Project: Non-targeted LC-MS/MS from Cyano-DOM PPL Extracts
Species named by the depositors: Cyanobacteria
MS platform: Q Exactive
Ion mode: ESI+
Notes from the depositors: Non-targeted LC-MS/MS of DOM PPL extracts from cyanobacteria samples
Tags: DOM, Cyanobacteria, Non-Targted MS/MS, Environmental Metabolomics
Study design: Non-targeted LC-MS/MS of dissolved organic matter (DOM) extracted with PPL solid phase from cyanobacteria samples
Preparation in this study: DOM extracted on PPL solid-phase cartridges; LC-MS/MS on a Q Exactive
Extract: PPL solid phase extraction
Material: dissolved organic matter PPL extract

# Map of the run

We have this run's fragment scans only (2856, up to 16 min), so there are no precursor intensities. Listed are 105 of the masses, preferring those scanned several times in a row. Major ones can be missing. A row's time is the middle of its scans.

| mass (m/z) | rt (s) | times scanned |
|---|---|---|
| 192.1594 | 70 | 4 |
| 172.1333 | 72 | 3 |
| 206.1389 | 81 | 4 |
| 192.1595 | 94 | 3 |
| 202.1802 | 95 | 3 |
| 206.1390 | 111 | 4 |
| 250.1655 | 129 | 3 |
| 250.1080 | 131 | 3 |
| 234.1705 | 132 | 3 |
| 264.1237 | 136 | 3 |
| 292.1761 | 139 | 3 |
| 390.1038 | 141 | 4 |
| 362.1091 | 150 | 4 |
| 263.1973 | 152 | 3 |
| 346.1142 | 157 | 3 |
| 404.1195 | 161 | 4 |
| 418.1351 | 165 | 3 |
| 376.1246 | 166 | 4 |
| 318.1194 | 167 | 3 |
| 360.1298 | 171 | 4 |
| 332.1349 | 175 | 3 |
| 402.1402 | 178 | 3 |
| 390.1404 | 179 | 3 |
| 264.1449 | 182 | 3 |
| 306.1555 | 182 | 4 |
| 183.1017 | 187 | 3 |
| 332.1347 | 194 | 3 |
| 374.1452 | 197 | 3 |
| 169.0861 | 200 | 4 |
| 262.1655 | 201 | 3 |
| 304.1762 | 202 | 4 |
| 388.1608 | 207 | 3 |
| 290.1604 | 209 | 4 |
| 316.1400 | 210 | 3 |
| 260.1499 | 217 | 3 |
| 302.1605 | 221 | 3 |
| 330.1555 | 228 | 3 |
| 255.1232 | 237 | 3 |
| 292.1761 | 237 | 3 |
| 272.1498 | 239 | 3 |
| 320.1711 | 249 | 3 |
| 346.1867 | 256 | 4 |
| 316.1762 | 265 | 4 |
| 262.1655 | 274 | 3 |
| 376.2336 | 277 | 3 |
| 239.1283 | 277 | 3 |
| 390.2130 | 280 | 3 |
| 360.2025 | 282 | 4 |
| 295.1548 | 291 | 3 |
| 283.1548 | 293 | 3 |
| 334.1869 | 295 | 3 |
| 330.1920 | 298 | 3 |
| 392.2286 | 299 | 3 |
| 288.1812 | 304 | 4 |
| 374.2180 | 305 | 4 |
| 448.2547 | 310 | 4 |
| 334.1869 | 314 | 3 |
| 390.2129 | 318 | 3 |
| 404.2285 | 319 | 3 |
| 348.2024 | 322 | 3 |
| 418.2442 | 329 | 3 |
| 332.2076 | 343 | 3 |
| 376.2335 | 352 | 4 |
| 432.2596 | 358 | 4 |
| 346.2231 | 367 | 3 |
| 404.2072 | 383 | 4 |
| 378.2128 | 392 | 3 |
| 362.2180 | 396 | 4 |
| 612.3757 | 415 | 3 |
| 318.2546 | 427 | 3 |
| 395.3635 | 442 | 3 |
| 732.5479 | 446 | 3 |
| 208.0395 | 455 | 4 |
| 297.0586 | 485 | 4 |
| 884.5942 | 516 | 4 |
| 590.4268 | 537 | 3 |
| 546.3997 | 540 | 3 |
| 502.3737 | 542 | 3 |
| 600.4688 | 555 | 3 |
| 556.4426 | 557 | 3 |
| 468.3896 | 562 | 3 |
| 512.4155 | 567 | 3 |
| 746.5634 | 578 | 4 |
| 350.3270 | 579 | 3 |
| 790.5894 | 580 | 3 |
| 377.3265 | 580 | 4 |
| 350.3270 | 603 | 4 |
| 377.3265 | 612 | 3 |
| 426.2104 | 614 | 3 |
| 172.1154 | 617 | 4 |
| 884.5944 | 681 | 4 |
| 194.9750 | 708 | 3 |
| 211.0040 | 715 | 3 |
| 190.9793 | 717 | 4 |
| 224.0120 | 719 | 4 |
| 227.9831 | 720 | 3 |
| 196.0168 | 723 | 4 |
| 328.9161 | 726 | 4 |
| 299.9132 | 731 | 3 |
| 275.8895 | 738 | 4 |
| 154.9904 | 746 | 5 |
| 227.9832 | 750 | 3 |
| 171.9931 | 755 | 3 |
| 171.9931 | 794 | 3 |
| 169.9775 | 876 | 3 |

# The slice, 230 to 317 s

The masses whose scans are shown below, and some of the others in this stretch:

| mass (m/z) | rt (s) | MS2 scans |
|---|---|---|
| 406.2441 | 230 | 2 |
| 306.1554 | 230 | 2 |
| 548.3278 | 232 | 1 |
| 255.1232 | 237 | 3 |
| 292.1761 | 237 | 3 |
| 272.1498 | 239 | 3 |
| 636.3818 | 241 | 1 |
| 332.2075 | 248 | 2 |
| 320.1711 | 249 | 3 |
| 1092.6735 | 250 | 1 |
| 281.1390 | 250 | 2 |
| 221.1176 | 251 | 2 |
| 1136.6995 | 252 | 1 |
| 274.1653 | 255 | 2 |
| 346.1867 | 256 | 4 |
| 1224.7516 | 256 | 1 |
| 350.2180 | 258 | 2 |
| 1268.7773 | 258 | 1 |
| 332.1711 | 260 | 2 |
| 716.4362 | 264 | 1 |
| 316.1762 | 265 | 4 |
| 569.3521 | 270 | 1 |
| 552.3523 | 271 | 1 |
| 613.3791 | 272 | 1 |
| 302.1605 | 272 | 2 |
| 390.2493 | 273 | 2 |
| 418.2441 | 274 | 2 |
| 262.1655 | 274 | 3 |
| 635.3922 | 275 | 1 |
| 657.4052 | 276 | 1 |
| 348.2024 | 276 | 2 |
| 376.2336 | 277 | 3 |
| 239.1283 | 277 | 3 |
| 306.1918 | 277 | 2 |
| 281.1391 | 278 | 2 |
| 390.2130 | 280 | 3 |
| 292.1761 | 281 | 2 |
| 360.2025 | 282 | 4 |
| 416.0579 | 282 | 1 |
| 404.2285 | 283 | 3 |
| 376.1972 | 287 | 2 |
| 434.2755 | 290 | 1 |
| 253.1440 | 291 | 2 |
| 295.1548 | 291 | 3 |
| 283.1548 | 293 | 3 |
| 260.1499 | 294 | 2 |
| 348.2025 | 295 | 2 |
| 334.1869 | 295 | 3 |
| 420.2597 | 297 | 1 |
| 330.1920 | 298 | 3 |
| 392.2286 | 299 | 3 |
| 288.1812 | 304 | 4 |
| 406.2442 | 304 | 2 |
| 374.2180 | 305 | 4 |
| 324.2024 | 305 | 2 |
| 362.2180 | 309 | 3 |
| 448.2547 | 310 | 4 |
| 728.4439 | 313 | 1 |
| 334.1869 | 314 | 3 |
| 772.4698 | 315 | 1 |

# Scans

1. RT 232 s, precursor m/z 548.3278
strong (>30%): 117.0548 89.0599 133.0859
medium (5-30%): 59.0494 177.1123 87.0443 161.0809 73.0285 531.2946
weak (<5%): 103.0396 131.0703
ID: Likely COC(=O)COCCOCCOCCOCCOCCOCCOCCOCCOCCOCCO (C23H46O13, [M+NH4]+). Confidence 0.71. Likely class: Carboxylic acids and derivatives.
Possible structures for C23H46O13 [M+NH4]+ (probability):
- COC(=O)COCCOCCOCCOCCOCCOCCOCCOCCOCCOCCO: 0.71
- O=C(O)CCOCCOCCOCCOCCOCCOCCOCCOCCOCCOCCO: 0.04
- other: 0.25
Peak formulas, by exact mass:
- 59.0494 = C3H7O+
- 73.0285 = C3H5O2+
- 87.0443 = C4H7O2+
- 89.0599 = C4H9O2+ from *CCOCCO
- 103.0396 = C4H7O3+
- 117.0548 = C5H9O3+
- 131.0703 = C6H11O3+
- 133.0859 = C6H13O3+ from *CCOCCOCCO
- 161.0809 = C7H13O4+
- 177.1123 = C8H17O4+ from *CCOCCOCCOCCO

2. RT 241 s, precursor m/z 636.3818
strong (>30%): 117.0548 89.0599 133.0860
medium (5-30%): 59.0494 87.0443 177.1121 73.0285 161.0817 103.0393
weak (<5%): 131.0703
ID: Likely COC(=O)COCCOCCOCCOCCOCCOCCOCCOCCOCCOCCOCCOCCO (C27H54O15, [M+NH4]+). Confidence 0.72.
Possible structures for C27H54O15 [M+NH4]+ (probability):
- COC(=O)COCCOCCOCCOCCOCCOCCOCCOCCOCCOCCOCCOCCO: 0.72
- O=C(O)CCOCCOCCOCCOCCOCCOCCOCCOCCOCCOCCOCCOCCO: 0.06
- other: 0.22
Peak formulas, by exact mass:
- 59.0494 = C3H7O+
- 73.0285 = C3H5O2+
- 87.0443 = C4H7O2+
- 89.0599 = C4H9O2+ from *CCOCCO
- 103.0393 = C4H7O3+
- 117.0548 = C5H9O3+
- 131.0703 = C6H11O3+
- 133.0860 = C6H13O3+ from *CCOCCOCCO
- 161.0817 = C7H13O4+
- 177.1121 = C8H17O4+ from *CCOCCOCCOCCO

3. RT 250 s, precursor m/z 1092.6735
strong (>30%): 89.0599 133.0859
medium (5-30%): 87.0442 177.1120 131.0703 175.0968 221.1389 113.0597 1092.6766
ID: Likely OCCOCCOCCOCCOCCOCCOCCOCCOCCOCCOCCOCCOCCOCCOCCOCCOCCOCCOCCOCCOCCOCCOCCOCCO (C48H98O25, [M+NH4]+). Confidence 0.71.
Possible structures for C48H98O25 [M+NH4]+ (probability):
- OCCOCCOCCOCCOCCOCCOCCOCCOCCOCCOCCOCCOCCOCCOCCOCCOCCOCCOCCOCCOCCOCCOCCOCCO: 0.71
- other: 0.29
Peak formulas, by exact mass:
- 87.0442 = C4H7O2+
- 89.0599 = C4H9O2+ from *CCOCCO
- 113.0597 = C6H9O2+
- 131.0703 = C6H11O3+
- 133.0859 = C6H13O3+ from *CCOCCOCCO
- 175.0968 = C8H15O4+
- 177.1120 = C8H17O4+ from *CCOCCOCCOCCO
- 221.1389 = C10H21O5+ from *CCOCCOCCOCCOCCO
- 1092.6766 = C48H102NO25+ precursor

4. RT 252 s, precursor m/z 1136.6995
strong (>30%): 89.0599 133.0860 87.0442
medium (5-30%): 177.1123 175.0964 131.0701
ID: [M+NH4]+ of C50H102O26; best candidate, uncertain: OCCOCCOCCOCCOCCOCCOCCOCCOCCOCCOCCOCCOCCOCCOCCOCCOCCOCCOCCOCCOCCOCCOCCOCCOCCO. Confidence 0.67.
Possible structures for C50H102O26 [M+NH4]+ (probability):
- OCCOCCOCCOCCOCCOCCOCCOCCOCCOCCOCCOCCOCCOCCOCCOCCOCCOCCOCCOCCOCCOCCOCCOCCOCCO: 0.67
- other: 0.33
Peak formulas, by exact mass:
- 87.0442 = C4H7O2+
- 89.0599 = C4H9O2+
- 131.0701 = C6H11O3+
- 133.0860 = C6H13O3+
- 175.0964 = C8H15O4+
- 177.1123 = C8H17O4+

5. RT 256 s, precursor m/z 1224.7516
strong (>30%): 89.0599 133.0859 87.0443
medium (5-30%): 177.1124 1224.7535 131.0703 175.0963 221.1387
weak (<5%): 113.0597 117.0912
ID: Likely formula C54H110O28 ([M+NH4]+, ion C54H114NO28+). Confidence 0.76.
Possible structures for C54H110O28 [M+NH4]+ (probability):
- heptacosaethylene glycol, OCCOCCOCCOCCOCCOCCOCCOCCOCCOCCOCCOCCOCCOCCOCCOCCOCCOCCOCCOCCOCCOCCOCCOCCOCCOCCOCCO: 0.43
- other: 0.57
Peak formulas, by exact mass:
- 87.0443 = C4H7O2+
- 89.0599 = C4H9O2+
- 113.0597 = C6H9O2+
- 117.0912 = C6H13O2+
- 131.0703 = C6H11O3+
- 133.0859 = C6H13O3+
- 175.0963 = C8H15O4+
- 177.1124 = C8H17O4+
- 221.1387 = C10H21O5+
- 1224.7535 = C54H114NO28+ precursor

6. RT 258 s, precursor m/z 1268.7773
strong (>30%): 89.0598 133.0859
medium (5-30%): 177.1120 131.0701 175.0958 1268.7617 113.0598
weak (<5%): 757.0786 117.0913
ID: [M+NH4]+ of C56H114O29; best candidate, uncertain: OCCOCCOCCOCCOCCOCCOCCOCCOCCOCCOCCOCCOCCOCCOCCOCCOCCOCCOCCOCCOCCOCCOCCOCCOCCOCCOCCOCCO. Confidence 0.51.
Possible structures for C56H114O29 [M+NH4]+ (probability):
- OCCOCCOCCOCCOCCOCCOCCOCCOCCOCCOCCOCCOCCOCCOCCOCCOCCOCCOCCOCCOCCOCCOCCOCCOCCOCCOCCOCCO: 0.51
- other: 0.49
Peak formulas, by exact mass:
- 89.0598 = C4H9O2+
- 113.0598 = C6H9O2+
- 117.0913 = C6H13O2+
- 131.0701 = C6H11O3+
- 133.0859 = C6H13O3+
- 175.0958 = C8H15O4+
- 177.1120 = C8H17O4+

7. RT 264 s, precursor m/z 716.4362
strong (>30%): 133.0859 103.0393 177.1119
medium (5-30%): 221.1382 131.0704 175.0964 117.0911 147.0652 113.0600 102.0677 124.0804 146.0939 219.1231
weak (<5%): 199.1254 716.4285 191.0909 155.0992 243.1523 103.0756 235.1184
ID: Fragments with one fitting formula: 113.0600 C6H9O2+, 103.0393 C4H7O3+. Formula candidates: C33H67NO13P+, score 0.23. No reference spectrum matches.

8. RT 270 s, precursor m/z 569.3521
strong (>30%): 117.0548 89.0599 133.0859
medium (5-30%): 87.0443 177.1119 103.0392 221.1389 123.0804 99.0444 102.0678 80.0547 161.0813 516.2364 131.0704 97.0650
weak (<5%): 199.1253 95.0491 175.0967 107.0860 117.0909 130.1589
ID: Fragments with one fitting formula: 117.0548 C5H9O3+, 103.0392 C4H7O3+, 99.0444 C5H7O2+, 97.0650 C6H9O+, 89.0599 C4H9O2+, 87.0443 C4H7O2+. Formula candidates: C27H53O12+, score 0.09. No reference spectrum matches.

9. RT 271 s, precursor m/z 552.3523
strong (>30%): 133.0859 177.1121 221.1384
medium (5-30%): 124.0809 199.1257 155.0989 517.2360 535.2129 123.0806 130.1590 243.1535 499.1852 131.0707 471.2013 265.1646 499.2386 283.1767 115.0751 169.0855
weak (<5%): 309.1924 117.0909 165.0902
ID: Fragments with one fitting formula: 131.0707 C6H11O3+, 130.1590 C8H20N+. No formula scored well. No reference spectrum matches.

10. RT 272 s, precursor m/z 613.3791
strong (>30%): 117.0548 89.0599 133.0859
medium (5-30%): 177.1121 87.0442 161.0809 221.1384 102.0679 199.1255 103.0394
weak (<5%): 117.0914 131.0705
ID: Fragments with one fitting formula: 117.0548 C5H9O3+, 103.0394 C4H7O3+, 89.0599 C4H9O2+, 87.0442 C4H7O2+. No formula scored well. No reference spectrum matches.

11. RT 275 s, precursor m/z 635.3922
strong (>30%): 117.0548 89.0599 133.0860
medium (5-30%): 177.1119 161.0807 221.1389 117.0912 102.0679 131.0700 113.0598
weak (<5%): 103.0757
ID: Fragments with one fitting formula: 117.0912 C6H13O2+, 117.0548 C5H9O3+, 89.0599 C4H9O2+. Formula candidates: C34H55N2O9+, score 0.14. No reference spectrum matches.

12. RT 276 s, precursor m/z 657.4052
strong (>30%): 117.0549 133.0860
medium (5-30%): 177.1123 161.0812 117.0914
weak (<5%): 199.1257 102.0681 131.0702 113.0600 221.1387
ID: Fragments with one fitting formula: 117.0914 C6H13O2+, 117.0549 C5H9O3+. No formula scored well. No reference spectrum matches.

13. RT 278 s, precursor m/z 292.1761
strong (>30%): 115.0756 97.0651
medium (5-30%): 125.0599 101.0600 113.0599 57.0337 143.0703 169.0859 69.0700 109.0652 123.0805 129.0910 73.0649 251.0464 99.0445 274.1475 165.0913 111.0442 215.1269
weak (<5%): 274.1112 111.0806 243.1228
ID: Likely formula C13H22O6 ([M+NH4]+, ion C13H26NO6+). Confidence 0.86.
Peak formulas, by exact mass:
- 57.0337 = C3H5O+
- 69.0700 = C5H9+
- 73.0649 = C4H9O+
- 97.0651 = C6H9O+
- 99.0445 = C5H7O2+
- 101.0600 = C5H9O2+
- 109.0652 = C7H9O+
- 111.0442 = C6H7O2+
- 111.0806 = C7H11O+
- 113.0599 = C6H9O2+
- 115.0756 = C6H11O2+
- 123.0805 = C8H11O+
- 125.0599 = C7H9O2+
- 129.0910 = C7H13O2+
- 143.0703 = C7H11O3+
- 165.0913 = C10H13O2+
- 215.1269 = C11H19O4+ loss of C2H7NO2
- 243.1228 = C12H19O5+

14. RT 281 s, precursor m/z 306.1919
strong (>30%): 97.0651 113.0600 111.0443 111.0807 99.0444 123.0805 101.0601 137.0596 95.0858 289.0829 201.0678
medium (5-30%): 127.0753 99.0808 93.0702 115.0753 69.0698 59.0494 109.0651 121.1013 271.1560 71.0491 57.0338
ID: Likely formula C14H24O6 ([M+NH4]+, ion C14H28NO6+). A better scan would help confirm this. Confidence 0.90.
Peak formulas, by exact mass:
- 57.0338 = C3H5O+
- 59.0494 = C3H7O+
- 69.0698 = C5H9+
- 71.0491 = C4H7O+
- 93.0702 = C7H9+
- 95.0858 = C7H11+
- 97.0651 = C6H9O+
- 99.0444 = C5H7O2+
- 99.0808 = C6H11O+
- 101.0601 = C5H9O2+
- 109.0651 = C7H9O+
- 111.0443 = C6H7O2+
- 111.0807 = C7H11O+
- 113.0600 = C6H9O2+
- 115.0753 = C6H11O2+
- 121.1013 = C9H13+
- 123.0805 = C8H11O+
- 127.0753 = C7H11O2+
- 137.0596 = C8H9O2+

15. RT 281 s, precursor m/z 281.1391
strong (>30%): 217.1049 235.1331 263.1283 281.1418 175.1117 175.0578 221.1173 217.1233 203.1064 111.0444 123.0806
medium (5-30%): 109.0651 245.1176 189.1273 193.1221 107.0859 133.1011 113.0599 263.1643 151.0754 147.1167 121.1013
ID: Likely formula C15H20O5 ([M+H]+, ion C15H21O5+). Confidence 0.85.
Peak formulas, by exact mass:
- 107.0859 = C8H11+
- 109.0651 = C7H9O+
- 111.0444 = C6H7O2+
- 113.0599 = C6H9O2+
- 121.1013 = C9H13+
- 123.0806 = C8H11O+
- 133.1011 = C10H13+
- 147.1167 = C11H15+
- 151.0754 = C9H11O2+
- 175.1117 = C12H15O+
- 189.1273 = C13H17O+ loss of C2H4O4
- 193.1221 = C12H17O2+ loss of C3H4O3
- 203.1064 = C13H15O2+ loss of C2H6O3
- 217.1233 = C14H17O2+ loss of CH2O2 + H2O
- 221.1173 = C13H17O3+ loss of C2H4O2
- 235.1331 = C14H19O3+ loss of CH2O2
- 245.1176 = C15H17O3+ loss of 2 H2O
- 263.1283 = C15H19O4+ loss of H2O
- 281.1418 = C15H21O5+ precursor

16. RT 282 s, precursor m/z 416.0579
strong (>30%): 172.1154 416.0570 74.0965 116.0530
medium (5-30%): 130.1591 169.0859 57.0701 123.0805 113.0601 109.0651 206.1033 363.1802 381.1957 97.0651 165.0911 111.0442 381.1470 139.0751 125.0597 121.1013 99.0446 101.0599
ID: Fragments with one fitting formula: 130.1591 C8H20N+, 121.1013 C9H13+, 113.0601 C6H9O2+, 111.0442 C6H7O2+, 109.0651 C7H9O+, 101.0599 C5H9O2+, 99.0446 C5H7O2+, 97.0651 C6H9O+, 74.0965 C4H12N+, 57.0701 C4H9+. Formula candidates: C17H19ClNO7S+, score 0.08. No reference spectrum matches.

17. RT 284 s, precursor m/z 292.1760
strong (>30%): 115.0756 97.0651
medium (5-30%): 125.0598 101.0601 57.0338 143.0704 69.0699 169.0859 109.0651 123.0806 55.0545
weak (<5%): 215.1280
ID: Likely formula C13H22O6 ([M+NH4]+, ion C13H26NO6+). Confidence 0.87.
Peak formulas, by exact mass:
- 55.0545 = C4H7+
- 57.0338 = C3H5O+
- 69.0699 = C5H9+
- 97.0651 = C6H9O+
- 101.0601 = C5H9O2+
- 109.0651 = C7H9O+
- 115.0756 = C6H11O2+
- 123.0806 = C8H11O+
- 125.0598 = C7H9O2+
- 143.0704 = C7H11O3+
- 215.1280 = C11H19O4+ loss of C2H7NO2

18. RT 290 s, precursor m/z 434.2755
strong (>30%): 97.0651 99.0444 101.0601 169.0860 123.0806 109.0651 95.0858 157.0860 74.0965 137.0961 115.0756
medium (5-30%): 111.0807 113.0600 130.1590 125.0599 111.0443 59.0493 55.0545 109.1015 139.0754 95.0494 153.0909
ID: Ion formula probably C21H40NO8+. Confidence 0.89.
Peak formulas, by exact mass:
- 55.0545 = C4H7+
- 59.0493 = C3H7O+
- 95.0494 = C6H7O+
- 95.0858 = C7H11+
- 97.0651 = C6H9O+
- 99.0444 = C5H7O2+
- 101.0601 = C5H9O2+
- 109.0651 = C7H9O+
- 109.1015 = C8H13+
- 111.0443 = C6H7O2+
- 111.0807 = C7H11O+
- 113.0600 = C6H9O2+
- 115.0756 = C6H11O2+
- 123.0806 = C8H11O+
- 125.0599 = C7H9O2+
- 137.0961 = C9H13O+
- 139.0754 = C8H11O2+
- 153.0909 = C9H13O2+
- 157.0860 = C8H13O3+
- 169.0860 = C9H13O3+

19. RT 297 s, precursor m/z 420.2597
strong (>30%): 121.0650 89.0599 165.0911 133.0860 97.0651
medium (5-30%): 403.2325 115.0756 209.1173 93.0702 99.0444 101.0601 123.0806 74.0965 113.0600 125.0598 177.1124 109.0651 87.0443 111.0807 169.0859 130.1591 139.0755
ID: Likely OCCOCCOCCOCCOCCOCCOCCOc1ccccc1 (C20H34O8, [M+NH4]+). Confidence 0.74. Likely class: Phenol ethers.
Possible structures for C20H34O8 [M+NH4]+ (probability):
- OCCOCCOCCOCCOCCOCCOCCOc1ccccc1: 0.74
- other: 0.26
Peak formulas, by exact mass:
- 87.0443 = C4H7O2+
- 89.0599 = C4H9O2+ from *CCOCCO
- 93.0702 = C7H9+
- 97.0651 = C6H9O+
- 99.0444 = C5H7O2+
- 101.0601 = C5H9O2+
- 109.0651 = C7H9O+ from *COc1ccccc1
- 111.0807 = C7H11O+
- 113.0600 = C6H9O2+
- 115.0756 = C6H11O2+
- 121.0650 = C8H9O+ from *CCOc1ccccc1
- 123.0806 = C8H11O+ from *CCOc1ccccc1
- 125.0598 = C7H9O2+
- 133.0860 = C6H13O3+ from *CCOCCOCCO
- 139.0755 = C8H11O2+ from *OCCOc1ccccc1
- 165.0911 = C10H13O2+ from *CCOCCOc1ccccc1
- 169.0859 = C9H13O3+
- 177.1124 = C8H17O4+ from *CCOCCOCCOCCO
- 209.1173 = C12H17O3+ from *CCOCCOCCOc1ccccc1
- 403.2325 = C20H35O8+ loss of NH3

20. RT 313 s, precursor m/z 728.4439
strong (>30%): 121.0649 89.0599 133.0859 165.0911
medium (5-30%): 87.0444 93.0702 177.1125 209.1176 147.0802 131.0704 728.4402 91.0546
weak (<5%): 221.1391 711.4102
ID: [M+NH4]+ of C34H62O15; best candidate, uncertain: OCCOCCOCCOCCOCCOCCOCCOCCOCCOCCOCCOCCOCCOCCOc1ccccc1. Confidence 0.64.
Possible structures for C34H62O15 [M+NH4]+ (probability):
- OCCOCCOCCOCCOCCOCCOCCOCCOCCOCCOCCOCCOCCOCCOc1ccccc1: 0.64
- other: 0.36
Peak formulas, by exact mass:
- 87.0444 = C4H7O2+
- 89.0599 = C4H9O2+
- 91.0546 = C7H7+
- 93.0702 = C7H9+
- 121.0649 = C8H9O+
- 131.0704 = C6H11O3+
- 133.0859 = C6H13O3+
- 147.0802 = C10H11O+
- 165.0911 = C10H13O2+
- 177.1125 = C8H17O4+
- 209.1176 = C12H17O3+
- 221.1391 = C10H21O5+
- 728.4402 = C34H66NO15+ precursor

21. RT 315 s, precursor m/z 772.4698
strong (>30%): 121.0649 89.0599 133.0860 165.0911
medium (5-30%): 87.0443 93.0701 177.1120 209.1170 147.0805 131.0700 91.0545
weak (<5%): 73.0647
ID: Likely OCCOCCOCCOCCOCCOCCOCCOCCOCCOCCOCCOCCOCCOCCOCCOc1ccccc1 (C36H66O16, [M+NH4]+). Confidence 0.72. Likely class: Phenol ethers.
Possible structures for C36H66O16 [M+NH4]+ (probability):
- OCCOCCOCCOCCOCCOCCOCCOCCOCCOCCOCCOCCOCCOCCOCCOc1ccccc1: 0.72
- other: 0.28
Peak formulas, by exact mass:
- 73.0647 = C4H9O+
- 87.0443 = C4H7O2+
- 89.0599 = C4H9O2+ from *CCOCCO
- 91.0545 = C7H7+
- 93.0701 = C7H9+
- 121.0649 = C8H9O+ from *CCOc1ccccc1
- 131.0700 = C6H11O3+
- 133.0860 = C6H13O3+ from *CCOCCOCCO
- 147.0805 = C10H11O+
- 165.0911 = C10H13O2+ from *CCOCCOc1ccccc1
- 177.1120 = C8H17O4+ from *CCOCCOCCOCCO
- 209.1170 = C12H17O3+ from *CCOCCOCCOc1ccccc1

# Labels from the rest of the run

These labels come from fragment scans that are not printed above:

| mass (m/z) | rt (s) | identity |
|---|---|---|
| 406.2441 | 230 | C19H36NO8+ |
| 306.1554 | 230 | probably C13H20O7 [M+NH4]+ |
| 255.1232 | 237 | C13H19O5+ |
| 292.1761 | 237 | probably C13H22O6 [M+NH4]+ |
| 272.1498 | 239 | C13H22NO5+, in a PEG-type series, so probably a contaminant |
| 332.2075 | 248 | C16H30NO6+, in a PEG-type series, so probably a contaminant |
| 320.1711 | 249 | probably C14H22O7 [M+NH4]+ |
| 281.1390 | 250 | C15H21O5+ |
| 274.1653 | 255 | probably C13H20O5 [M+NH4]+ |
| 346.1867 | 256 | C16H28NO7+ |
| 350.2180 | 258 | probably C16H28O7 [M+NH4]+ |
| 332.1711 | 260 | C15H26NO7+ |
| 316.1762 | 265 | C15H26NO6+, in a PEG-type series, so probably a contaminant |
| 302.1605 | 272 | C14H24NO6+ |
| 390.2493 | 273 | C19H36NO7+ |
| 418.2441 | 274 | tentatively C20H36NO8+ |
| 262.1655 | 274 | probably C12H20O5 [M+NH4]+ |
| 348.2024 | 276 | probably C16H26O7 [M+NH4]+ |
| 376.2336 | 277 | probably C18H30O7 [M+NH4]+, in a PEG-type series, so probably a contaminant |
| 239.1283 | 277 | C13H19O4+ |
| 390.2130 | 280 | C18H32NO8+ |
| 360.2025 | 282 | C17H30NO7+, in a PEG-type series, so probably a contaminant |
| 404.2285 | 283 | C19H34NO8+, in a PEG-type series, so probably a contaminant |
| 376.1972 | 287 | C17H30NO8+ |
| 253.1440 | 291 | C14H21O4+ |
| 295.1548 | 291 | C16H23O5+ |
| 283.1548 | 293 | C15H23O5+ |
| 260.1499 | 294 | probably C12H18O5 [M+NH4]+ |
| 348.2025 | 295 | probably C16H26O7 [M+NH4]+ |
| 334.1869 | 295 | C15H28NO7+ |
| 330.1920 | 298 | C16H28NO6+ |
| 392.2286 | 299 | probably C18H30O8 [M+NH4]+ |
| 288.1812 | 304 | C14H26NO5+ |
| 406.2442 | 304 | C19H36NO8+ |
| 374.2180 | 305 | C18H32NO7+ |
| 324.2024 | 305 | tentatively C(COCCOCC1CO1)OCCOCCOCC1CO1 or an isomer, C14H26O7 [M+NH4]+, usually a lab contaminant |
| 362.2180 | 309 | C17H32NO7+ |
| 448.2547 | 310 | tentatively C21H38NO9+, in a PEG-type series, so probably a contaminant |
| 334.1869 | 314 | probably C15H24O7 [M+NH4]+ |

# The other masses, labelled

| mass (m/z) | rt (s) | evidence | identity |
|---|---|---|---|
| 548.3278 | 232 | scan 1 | likely COC(=O)COCCOCCOCCOCCOCCOCCOCCOCCOCCOCCO, C23H46O13 [M+NH4]+, usually a lab contaminant |
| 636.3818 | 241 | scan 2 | likely COC(=O)COCCOCCOCCOCCOCCOCCOCCOCCOCCOCCOCCOCCO, C27H54O15 [M+NH4]+, usually a lab contaminant |
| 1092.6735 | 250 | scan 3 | likely OCCOCCOCCOCCOCCOCCOCCOCCOCCOCCOCCOCCOCCOCCOCCOCCOCCOCCOCCOCCOCCOCCOCCOCCO, C48H98O25 [M+NH4]+, usually a lab contaminant |
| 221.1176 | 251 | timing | probably [M+H-2H2O]+ of the molecule that gives 274.1653 (C13H20O5) |
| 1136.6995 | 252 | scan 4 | tentatively OCCOCCOCCOCCOCCOCCOCCOCCOCCOCCOCCOCCOCCOCCOCCOCCOCCOCCOCCOCCOCCOCCOCCOCCOCCO, C50H102O26 [M+NH4]+, usually a lab contaminant |
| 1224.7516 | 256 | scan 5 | probably C54H110O28 [M+NH4]+ |
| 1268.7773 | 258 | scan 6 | tentatively OCCOCCOCCOCCOCCOCCOCCOCCOCCOCCOCCOCCOCCOCCOCCOCCOCCOCCOCCOCCOCCOCCOCCOCCOCCOCCOCCOCCO, C56H114O29 [M+NH4]+, usually a lab contaminant |
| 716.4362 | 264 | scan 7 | unknown |
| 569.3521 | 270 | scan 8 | unknown |
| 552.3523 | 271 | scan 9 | unknown |
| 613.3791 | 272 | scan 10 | unknown |
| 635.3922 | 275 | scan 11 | unknown |
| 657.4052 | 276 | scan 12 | unknown |
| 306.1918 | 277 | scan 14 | probably C14H24O6 [M+NH4]+ |
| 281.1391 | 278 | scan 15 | probably C15H20O5 [M+H]+ |
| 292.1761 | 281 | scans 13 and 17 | probably C13H22O6 [M+NH4]+ |
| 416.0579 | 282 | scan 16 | unknown |
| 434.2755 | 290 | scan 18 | tentatively C21H40NO8+ |
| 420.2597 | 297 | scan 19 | likely OCCOCCOCCOCCOCCOCCOCCOc1ccccc1, C20H34O8 [M+NH4]+, usually a lab contaminant |
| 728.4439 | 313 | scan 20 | tentatively OCCOCCOCCOCCOCCOCCOCCOCCOCCOCCOCCOCCOCCOCCOc1ccccc1, C34H62O15 [M+NH4]+, usually a lab contaminant |
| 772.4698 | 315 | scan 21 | likely OCCOCCOCCOCCOCCOCCOCCOCCOCCOCCOCCOCCOCCOCCOCCOc1ccccc1, C36H66O16 [M+NH4]+, usually a lab contaminant |

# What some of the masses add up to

- At 255 s, 2 masses probably come from one molecule, C13H20O5: 274.1653 [M+NH4]+ and 221.1176 [M+H-2H2O]+.